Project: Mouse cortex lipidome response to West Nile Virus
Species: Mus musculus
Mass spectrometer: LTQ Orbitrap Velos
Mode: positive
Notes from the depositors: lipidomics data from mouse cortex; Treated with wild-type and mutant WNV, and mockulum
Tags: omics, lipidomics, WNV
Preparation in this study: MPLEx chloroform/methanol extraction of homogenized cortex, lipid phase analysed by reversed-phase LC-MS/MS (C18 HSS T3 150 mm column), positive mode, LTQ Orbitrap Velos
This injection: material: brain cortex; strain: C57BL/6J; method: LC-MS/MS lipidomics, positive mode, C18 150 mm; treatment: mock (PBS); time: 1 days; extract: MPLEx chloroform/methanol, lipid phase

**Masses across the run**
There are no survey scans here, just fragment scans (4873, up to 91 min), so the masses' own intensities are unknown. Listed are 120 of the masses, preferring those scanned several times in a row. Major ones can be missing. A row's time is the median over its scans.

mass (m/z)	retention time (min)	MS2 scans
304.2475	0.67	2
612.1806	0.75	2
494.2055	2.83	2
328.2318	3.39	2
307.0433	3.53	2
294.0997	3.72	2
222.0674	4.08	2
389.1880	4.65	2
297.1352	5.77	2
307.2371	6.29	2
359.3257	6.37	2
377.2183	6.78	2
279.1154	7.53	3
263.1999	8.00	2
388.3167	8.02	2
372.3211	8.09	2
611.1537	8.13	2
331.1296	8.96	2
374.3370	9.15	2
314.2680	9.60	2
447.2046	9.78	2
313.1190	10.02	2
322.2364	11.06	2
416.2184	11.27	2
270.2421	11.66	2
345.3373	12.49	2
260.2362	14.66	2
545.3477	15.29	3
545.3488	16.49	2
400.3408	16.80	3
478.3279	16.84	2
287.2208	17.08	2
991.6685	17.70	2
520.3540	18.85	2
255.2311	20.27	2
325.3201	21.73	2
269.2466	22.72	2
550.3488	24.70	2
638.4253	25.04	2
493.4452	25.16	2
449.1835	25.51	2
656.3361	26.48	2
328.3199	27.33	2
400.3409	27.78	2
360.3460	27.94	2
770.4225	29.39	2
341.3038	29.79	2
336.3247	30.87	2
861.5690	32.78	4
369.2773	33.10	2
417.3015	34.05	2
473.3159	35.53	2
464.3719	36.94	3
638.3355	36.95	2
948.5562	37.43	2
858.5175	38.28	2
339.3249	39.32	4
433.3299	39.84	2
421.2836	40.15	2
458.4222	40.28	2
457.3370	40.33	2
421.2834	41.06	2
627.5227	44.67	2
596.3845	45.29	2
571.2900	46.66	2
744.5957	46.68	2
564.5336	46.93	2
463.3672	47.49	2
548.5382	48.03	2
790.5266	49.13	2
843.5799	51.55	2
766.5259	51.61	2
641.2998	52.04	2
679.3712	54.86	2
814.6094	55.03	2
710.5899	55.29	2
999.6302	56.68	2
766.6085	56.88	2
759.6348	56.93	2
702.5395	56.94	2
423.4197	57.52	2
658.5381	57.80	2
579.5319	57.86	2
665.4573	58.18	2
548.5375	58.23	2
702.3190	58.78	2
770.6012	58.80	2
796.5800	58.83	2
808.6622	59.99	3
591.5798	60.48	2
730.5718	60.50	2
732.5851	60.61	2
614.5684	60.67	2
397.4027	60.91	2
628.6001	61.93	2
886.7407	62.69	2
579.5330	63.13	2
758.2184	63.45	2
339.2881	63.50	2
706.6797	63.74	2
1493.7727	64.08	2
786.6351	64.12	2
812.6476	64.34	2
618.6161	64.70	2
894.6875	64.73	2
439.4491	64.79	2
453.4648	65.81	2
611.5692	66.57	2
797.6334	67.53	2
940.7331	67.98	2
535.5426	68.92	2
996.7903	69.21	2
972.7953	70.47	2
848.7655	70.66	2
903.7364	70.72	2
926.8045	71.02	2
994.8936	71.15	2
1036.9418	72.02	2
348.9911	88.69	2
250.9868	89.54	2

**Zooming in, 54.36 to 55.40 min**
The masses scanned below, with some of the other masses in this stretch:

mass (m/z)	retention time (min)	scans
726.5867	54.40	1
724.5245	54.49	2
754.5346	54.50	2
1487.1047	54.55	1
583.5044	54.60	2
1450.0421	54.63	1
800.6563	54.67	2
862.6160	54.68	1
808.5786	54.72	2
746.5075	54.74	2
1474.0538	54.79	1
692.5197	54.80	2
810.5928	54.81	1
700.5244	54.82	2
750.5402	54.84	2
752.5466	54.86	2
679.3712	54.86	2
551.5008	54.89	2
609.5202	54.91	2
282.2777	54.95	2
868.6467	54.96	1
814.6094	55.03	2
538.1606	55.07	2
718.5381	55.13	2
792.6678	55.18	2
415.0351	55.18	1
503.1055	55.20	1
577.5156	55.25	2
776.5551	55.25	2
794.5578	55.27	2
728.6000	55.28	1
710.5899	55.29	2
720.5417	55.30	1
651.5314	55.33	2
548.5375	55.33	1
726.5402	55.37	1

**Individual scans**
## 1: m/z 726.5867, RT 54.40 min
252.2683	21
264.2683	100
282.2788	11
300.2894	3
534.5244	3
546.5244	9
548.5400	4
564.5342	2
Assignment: Level 3: HexCer 18:1;O2/18:1 | C42H79NO8 | [M+H]+.
Peak formulas, by exact mass: 548.5400: C36H70NO2+; 546.5244: C36H68NO2+; 282.2788: C18H36NO+; 264.2683: C18H34N+; 252.2683: C17H34N+

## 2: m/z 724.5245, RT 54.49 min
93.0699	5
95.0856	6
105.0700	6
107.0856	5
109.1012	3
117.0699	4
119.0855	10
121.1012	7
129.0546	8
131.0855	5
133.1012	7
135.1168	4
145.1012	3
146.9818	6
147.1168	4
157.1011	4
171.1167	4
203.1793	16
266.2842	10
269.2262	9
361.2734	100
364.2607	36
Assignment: Composition C41H75NO7P+; not identified further. Likely class: Glycerophospholipids.
Peak formulas, by exact mass: 364.2607: C18H39NO4P+; 361.2734: C23H37O3+; 269.2262: C20H29+; 266.2842: C18H36N+; 203.1793: C15H23+; 171.1167: C13H15+; 157.1011: C12H13+; 133.1012: C10H13+; 131.0855: C10H11+; 129.0546: C6H9O3+; 121.1012: C9H13+; 119.0855: C9H11+; 117.0699: C9H9+; 107.0856: C8H11+; 105.0700: C8H9+; 95.0856: C7H11+; 93.0699: C7H9+

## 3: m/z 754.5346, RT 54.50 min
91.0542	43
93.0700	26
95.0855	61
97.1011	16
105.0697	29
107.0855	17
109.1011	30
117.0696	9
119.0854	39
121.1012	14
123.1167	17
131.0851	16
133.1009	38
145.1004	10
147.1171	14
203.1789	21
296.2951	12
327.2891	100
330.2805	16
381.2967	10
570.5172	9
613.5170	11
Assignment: C42H77NO8P+; most likely C42H76NO8P as [M+H]+. No structure assigned. Likely class: Glycerophospholipids.
Peak formulas, by exact mass: 613.5170: C40H69O4+; 330.2805: C22H36NO+; 327.2891: C20H39O3+; 296.2951: C19H38NO+; 203.1789: C15H23+; 147.1171: C11H15+; 145.1004: C11H13+; 133.1009: C10H13+; 131.0851: C10H11+; 123.1167: C9H15+; 121.1012: C9H13+; 119.0854: C9H11+; 117.0696: C9H9+; 109.1011: C8H13+; 107.0855: C8H11+; 105.0697: C8H9+; 97.1011: C7H13+; 95.0855: C7H11+; 93.0700: C7H9+; 91.0542: C7H7+

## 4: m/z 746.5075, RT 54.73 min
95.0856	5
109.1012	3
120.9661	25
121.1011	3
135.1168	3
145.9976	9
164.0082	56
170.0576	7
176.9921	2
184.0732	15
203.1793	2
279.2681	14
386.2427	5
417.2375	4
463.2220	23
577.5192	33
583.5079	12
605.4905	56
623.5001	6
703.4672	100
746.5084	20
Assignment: Tentative composition C41H74NNaO7P+. This scan alone may not settle the call.
Peak formulas, by exact mass: 746.5084: C41H74NNaO7P+ (precursor); 703.4672: C39H69NaO7P+ (loss of C2H5N); 577.5192: C37H69O4+; 463.2220: C23H37NaO6P+; 386.2427: C18H38NNaO4P+; 279.2681: C19H35O+; 164.0082: C2H8NNaO4P+; 145.9976: C2H6NNaO3P+; 95.0856: C7H11+

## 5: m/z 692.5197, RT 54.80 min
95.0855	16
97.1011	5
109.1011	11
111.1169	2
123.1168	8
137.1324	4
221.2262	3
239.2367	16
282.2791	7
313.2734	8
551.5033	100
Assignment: phosphatidylethanolamine; PE 32:0; C37H74NO8P; [M+H]+.
Peak formulas, by exact mass: 551.5033: C35H67O4+; 313.2734: C19H37O3+; 282.2791: C18H36NO+; 239.2367: C16H31O+; 123.1168: C9H15+; 109.1011: C8H13+; 97.1011: C7H13+; 95.0855: C7H11+

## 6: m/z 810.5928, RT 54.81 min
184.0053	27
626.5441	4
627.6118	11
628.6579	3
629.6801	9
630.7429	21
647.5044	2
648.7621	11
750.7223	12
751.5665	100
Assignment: Tentative composition C46H85NO8P+.
Peak formulas, by exact mass: 751.5665: C44H80O7P+ (loss of C2H5NO)

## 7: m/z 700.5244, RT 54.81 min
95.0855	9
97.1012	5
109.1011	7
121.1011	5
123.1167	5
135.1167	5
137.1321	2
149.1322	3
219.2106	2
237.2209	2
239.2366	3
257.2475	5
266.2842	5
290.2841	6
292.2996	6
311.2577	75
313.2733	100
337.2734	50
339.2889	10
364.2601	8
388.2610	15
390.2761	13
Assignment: C39H75NO7P+; most likely C39H74NO7P as [M+H]+. No structure assigned.
Peak formulas, by exact mass: 390.2761: C20H41NO4P+; 388.2610: C20H39NO4P+; 364.2601: C18H39NO4P+; 339.2889: C21H39O3+; 337.2734: C21H37O3+; 313.2733: C19H37O3+; 311.2577: C19H35O3+; 292.2996: C20H38N+; 290.2841: C20H36N+; 266.2842: C18H36N+; 257.2475: C16H33O2+; 135.1167: C10H15+; 123.1167: C9H15+; 121.1011: C9H13+; 109.1011: C8H13+; 97.1012: C7H13+; 95.0855: C7H11+

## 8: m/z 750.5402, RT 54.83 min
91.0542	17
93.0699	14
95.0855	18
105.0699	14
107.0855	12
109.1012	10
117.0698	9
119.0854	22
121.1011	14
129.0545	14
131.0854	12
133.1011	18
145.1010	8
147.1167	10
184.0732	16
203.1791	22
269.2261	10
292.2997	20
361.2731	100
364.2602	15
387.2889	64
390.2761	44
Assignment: Composition C43H77NO7P+; not identified further. Likely class: Glycerophospholipids.
Peak formulas, by exact mass: 390.2761: C20H41NO4P+; 387.2889: C25H39O3+; 364.2602: C18H39NO4P+; 361.2731: C23H37O3+; 292.2997: C20H38N+; 269.2261: C20H29+; 203.1791: C15H23+; 184.0732: C5H15NO4P+; 147.1167: C11H15+; 145.1010: C11H13+; 133.1011: C10H13+; 131.0854: C10H11+; 129.0545: C6H9O3+; 121.1011: C9H13+; 119.0854: C9H11+; 117.0698: C9H9+; 109.1012: C8H13+; 107.0855: C8H11+; 105.0699: C8H9+; 95.0855: C7H11+; 93.0699: C7H9+; 91.0542: C7H7+

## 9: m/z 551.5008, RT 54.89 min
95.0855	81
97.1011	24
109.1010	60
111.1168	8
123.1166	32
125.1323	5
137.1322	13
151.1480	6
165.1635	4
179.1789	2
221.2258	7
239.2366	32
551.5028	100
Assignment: Composition C35H67O4+; not identified further.
Peak formulas, by exact mass: 551.5028: C35H67O4+ (precursor); 239.2366: C16H31O+; 221.2258: C16H29+; 165.1635: C12H21+; 151.1480: C11H19+; 137.1322: C10H17+; 125.1323: C9H17+; 123.1166: C9H15+; 111.1168: C8H15+; 109.1010: C8H13+; 97.1011: C7H13+; 95.0855: C7H11+

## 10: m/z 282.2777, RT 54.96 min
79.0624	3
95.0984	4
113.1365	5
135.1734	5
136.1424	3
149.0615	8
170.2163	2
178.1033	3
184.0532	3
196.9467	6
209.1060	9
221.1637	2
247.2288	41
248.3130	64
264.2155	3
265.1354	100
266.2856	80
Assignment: Tentative composition C18H36NO+. Much of the strong signal is not assigned to this ion.

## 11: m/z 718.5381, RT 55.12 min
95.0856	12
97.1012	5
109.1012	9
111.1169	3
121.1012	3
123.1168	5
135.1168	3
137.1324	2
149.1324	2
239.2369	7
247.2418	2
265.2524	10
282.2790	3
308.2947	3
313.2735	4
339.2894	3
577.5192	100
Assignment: phosphatidylethanolamine; PE 34:1; C39H76NO8P; [M+H]+.
Peak formulas, by exact mass: 577.5192: C37H69O4+; 265.2524: C18H33O+; 239.2369: C16H31O+; 123.1168: C9H15+; 109.1012: C8H13+; 97.1012: C7H13+; 95.0856: C7H11+

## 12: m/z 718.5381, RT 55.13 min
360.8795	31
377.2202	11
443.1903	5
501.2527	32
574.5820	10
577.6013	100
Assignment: Composition C39H77NO8P+; not identified further. This scan alone may not settle the call. Much of the strong signal is not assigned to this ion.

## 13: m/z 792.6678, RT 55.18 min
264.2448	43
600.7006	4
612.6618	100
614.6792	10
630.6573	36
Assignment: Composition C48H90NO7+; not identified further. This scan alone may not settle the call.

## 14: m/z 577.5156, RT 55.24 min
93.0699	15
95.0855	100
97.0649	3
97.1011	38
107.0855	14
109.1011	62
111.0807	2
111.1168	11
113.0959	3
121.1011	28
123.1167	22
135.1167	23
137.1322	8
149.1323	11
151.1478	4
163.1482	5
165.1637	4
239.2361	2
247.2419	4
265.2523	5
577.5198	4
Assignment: Composition C37H69O4+; not identified further. Likely class: Glycerolipids.
Peak formulas, by exact mass: 577.5198: C37H69O4+ (precursor); 265.2523: C18H33O+; 165.1637: C12H21+; 163.1482: C12H19+; 151.1478: C11H19+; 149.1323: C11H17+; 137.1322: C10H17+; 135.1167: C10H15+; 123.1167: C9H15+; 121.1011: C9H13+; 111.1168: C8H15+; 109.1011: C8H13+; 107.0855: C8H11+; 97.1011: C7H13+; 95.0855: C7H11+; 93.0699: C7H9+

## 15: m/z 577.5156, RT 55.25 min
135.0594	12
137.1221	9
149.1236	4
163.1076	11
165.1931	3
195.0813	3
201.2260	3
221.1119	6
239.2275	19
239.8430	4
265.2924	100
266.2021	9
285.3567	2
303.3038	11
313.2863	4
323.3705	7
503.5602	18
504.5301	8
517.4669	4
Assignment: Composition C37H69O4+; not identified further. This scan alone may not settle the call. Much of the strong signal is not assigned to this ion.

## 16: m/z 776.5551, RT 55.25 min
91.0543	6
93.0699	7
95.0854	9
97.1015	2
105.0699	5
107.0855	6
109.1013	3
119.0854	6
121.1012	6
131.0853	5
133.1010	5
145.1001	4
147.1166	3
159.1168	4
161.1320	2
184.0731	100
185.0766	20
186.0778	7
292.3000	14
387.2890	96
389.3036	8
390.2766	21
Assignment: Composition C45H79NO7P+; not identified further. Likely class: Glycerophospholipids.
Peak formulas, by exact mass: 390.2766: C20H41NO4P+; 389.3036: C25H41O3+; 387.2890: C25H39O3+; 292.3000: C20H38N+; 184.0731: C5H15NO4P+; 133.1010: C10H13+; 131.0853: C10H11+; 121.1012: C9H13+; 119.0854: C9H11+; 107.0855: C8H11+; 105.0699: C8H9+; 95.0854: C7H11+; 93.0699: C7H9+; 91.0543: C7H7+

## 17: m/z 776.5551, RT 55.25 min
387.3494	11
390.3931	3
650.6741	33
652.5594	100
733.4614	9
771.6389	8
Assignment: Tentatively the lipid PE 40:5 (C45H80NO8P, [M+H-H2O]+).
Peak formulas, by exact mass: 387.3494: C26H45NO+•

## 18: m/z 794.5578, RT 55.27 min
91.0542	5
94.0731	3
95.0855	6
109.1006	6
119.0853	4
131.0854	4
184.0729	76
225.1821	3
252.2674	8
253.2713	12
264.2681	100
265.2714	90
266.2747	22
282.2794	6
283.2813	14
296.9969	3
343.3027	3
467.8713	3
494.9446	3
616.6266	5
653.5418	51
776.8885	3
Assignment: Tentative composition C45H79NO8P+. What was isolated is the M+2 isotope of that ion.

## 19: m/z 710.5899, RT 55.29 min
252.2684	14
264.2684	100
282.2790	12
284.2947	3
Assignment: C42H80NO7+; most likely C42H81NO8 as [M+H-H2O]+. No structure assigned. Likely class: Sphingolipids.
Peak formulas, by exact mass: 282.2790: C18H36NO+; 264.2684: C18H34N+; 252.2684: C17H34N+

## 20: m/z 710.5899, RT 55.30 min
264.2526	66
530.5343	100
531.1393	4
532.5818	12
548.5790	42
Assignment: Tentative composition C42H80NO7+. This scan alone may not settle the call.

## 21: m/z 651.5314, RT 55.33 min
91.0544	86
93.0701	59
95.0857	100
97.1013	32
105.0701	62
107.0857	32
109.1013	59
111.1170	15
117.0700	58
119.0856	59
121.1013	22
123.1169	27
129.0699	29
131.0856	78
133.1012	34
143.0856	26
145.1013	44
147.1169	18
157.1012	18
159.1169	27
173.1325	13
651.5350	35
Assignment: C43H71O4+; most likely C43H72O5 as [M+H-H2O]+. No structure assigned. Likely class: Glycerolipids.
Peak formulas, by exact mass: 651.5350: C43H71O4+ (precursor); 173.1325: C13H17+; 159.1169: C12H15+; 157.1012: C12H13+; 147.1169: C11H15+; 145.1013: C11H13+; 143.0856: C11H11+; 133.1012: C10H13+; 131.0856: C10H11+; 129.0699: C10H9+; 123.1169: C9H15+; 121.1013: C9H13+; 119.0856: C9H11+; 117.0700: C9H9+; 111.1170: C8H15+; 109.1013: C8H13+; 107.0857: C8H11+; 105.0701: C8H9+; 97.1013: C7H13+; 95.0857: C7H11+; 93.0701: C7H9+; 91.0544: C7H7+

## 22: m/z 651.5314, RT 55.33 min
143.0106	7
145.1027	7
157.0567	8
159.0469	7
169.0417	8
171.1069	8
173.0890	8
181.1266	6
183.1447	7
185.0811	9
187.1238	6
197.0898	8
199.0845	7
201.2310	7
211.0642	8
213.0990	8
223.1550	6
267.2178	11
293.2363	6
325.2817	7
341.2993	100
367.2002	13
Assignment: Composition C43H71O4+; not identified further. This scan alone may not settle the call. Much of the strong signal is not assigned to this ion.

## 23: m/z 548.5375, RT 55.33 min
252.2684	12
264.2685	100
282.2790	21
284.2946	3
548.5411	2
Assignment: Level 3: Cer 18:1;O2/18:0 | C36H71NO3 | [M+H-H2O]+.
Peak formulas, by exact mass: 548.5411: C36H70NO2+ (precursor); 282.2790: C18H36NO+; 264.2685: C18H34N+; 252.2684: C17H34N+

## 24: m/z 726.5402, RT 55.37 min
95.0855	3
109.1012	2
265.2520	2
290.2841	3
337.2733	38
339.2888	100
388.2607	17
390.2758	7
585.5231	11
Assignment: C41H77NO7P+; most likely C41H76NO7P as [M+H]+. No structure assigned. Likely class: Glycerophospholipids.
Peak formulas, by exact mass: 585.5231: C39H69O3+; 390.2758: C20H41NO4P+; 388.2607: C20H39NO4P+; 339.2888: C21H39O3+; 337.2733: C21H37O3+

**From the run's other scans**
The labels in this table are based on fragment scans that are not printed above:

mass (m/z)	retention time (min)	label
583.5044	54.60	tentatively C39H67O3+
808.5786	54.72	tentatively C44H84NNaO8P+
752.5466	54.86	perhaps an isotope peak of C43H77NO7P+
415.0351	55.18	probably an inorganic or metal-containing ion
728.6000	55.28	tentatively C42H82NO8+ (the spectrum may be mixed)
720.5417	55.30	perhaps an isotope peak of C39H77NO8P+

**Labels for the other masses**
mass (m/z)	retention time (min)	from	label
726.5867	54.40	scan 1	HexCer 18:1;O2/18:1, C42H79NO8 [M+H]+
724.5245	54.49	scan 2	C41H75NO7P+
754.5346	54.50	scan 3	probably C42H76NO8P [M+H]+
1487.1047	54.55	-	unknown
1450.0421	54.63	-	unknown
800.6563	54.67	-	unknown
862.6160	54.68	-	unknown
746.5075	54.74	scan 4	tentatively C41H74NNaO7P+
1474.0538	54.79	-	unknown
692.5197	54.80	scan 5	PE 32:0, C37H74NO8P [M+H]+
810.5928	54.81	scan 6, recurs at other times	tentatively C46H85NO8P+ (perhaps background, or a peak's tail)
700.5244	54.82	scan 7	probably C39H74NO7P [M+H]+
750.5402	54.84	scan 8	C43H77NO7P+
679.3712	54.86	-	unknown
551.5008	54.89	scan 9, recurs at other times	C35H67O4+ (perhaps background, or a peak's tail)
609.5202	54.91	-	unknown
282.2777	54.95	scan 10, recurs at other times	tentatively C18H36NO+ (the spectrum may be mixed) (perhaps background, or a peak's tail)
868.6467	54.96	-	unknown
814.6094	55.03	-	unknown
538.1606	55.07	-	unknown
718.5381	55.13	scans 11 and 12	PE 34:1, C39H76NO8P [M+H]+
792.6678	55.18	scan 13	probably C48H90NO7+
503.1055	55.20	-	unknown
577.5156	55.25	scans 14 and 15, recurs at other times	C37H69O4+ (perhaps background, or a peak's tail)
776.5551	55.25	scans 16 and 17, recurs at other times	tentatively PE 40:5, C45H80NO8P [M+H-H2O]+ (perhaps background, or a peak's tail)
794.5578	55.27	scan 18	perhaps an isotope peak of C45H79NO8P+
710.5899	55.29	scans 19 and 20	probably C42H81NO8 [M+H-H2O]+
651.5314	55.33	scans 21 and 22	probably C43H72O5 [M+H-H2O]+
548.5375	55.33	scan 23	Cer 18:1;O2/18:0, C36H71NO3 [M+H-H2O]+
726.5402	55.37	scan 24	probably C41H76NO7P [M+H]+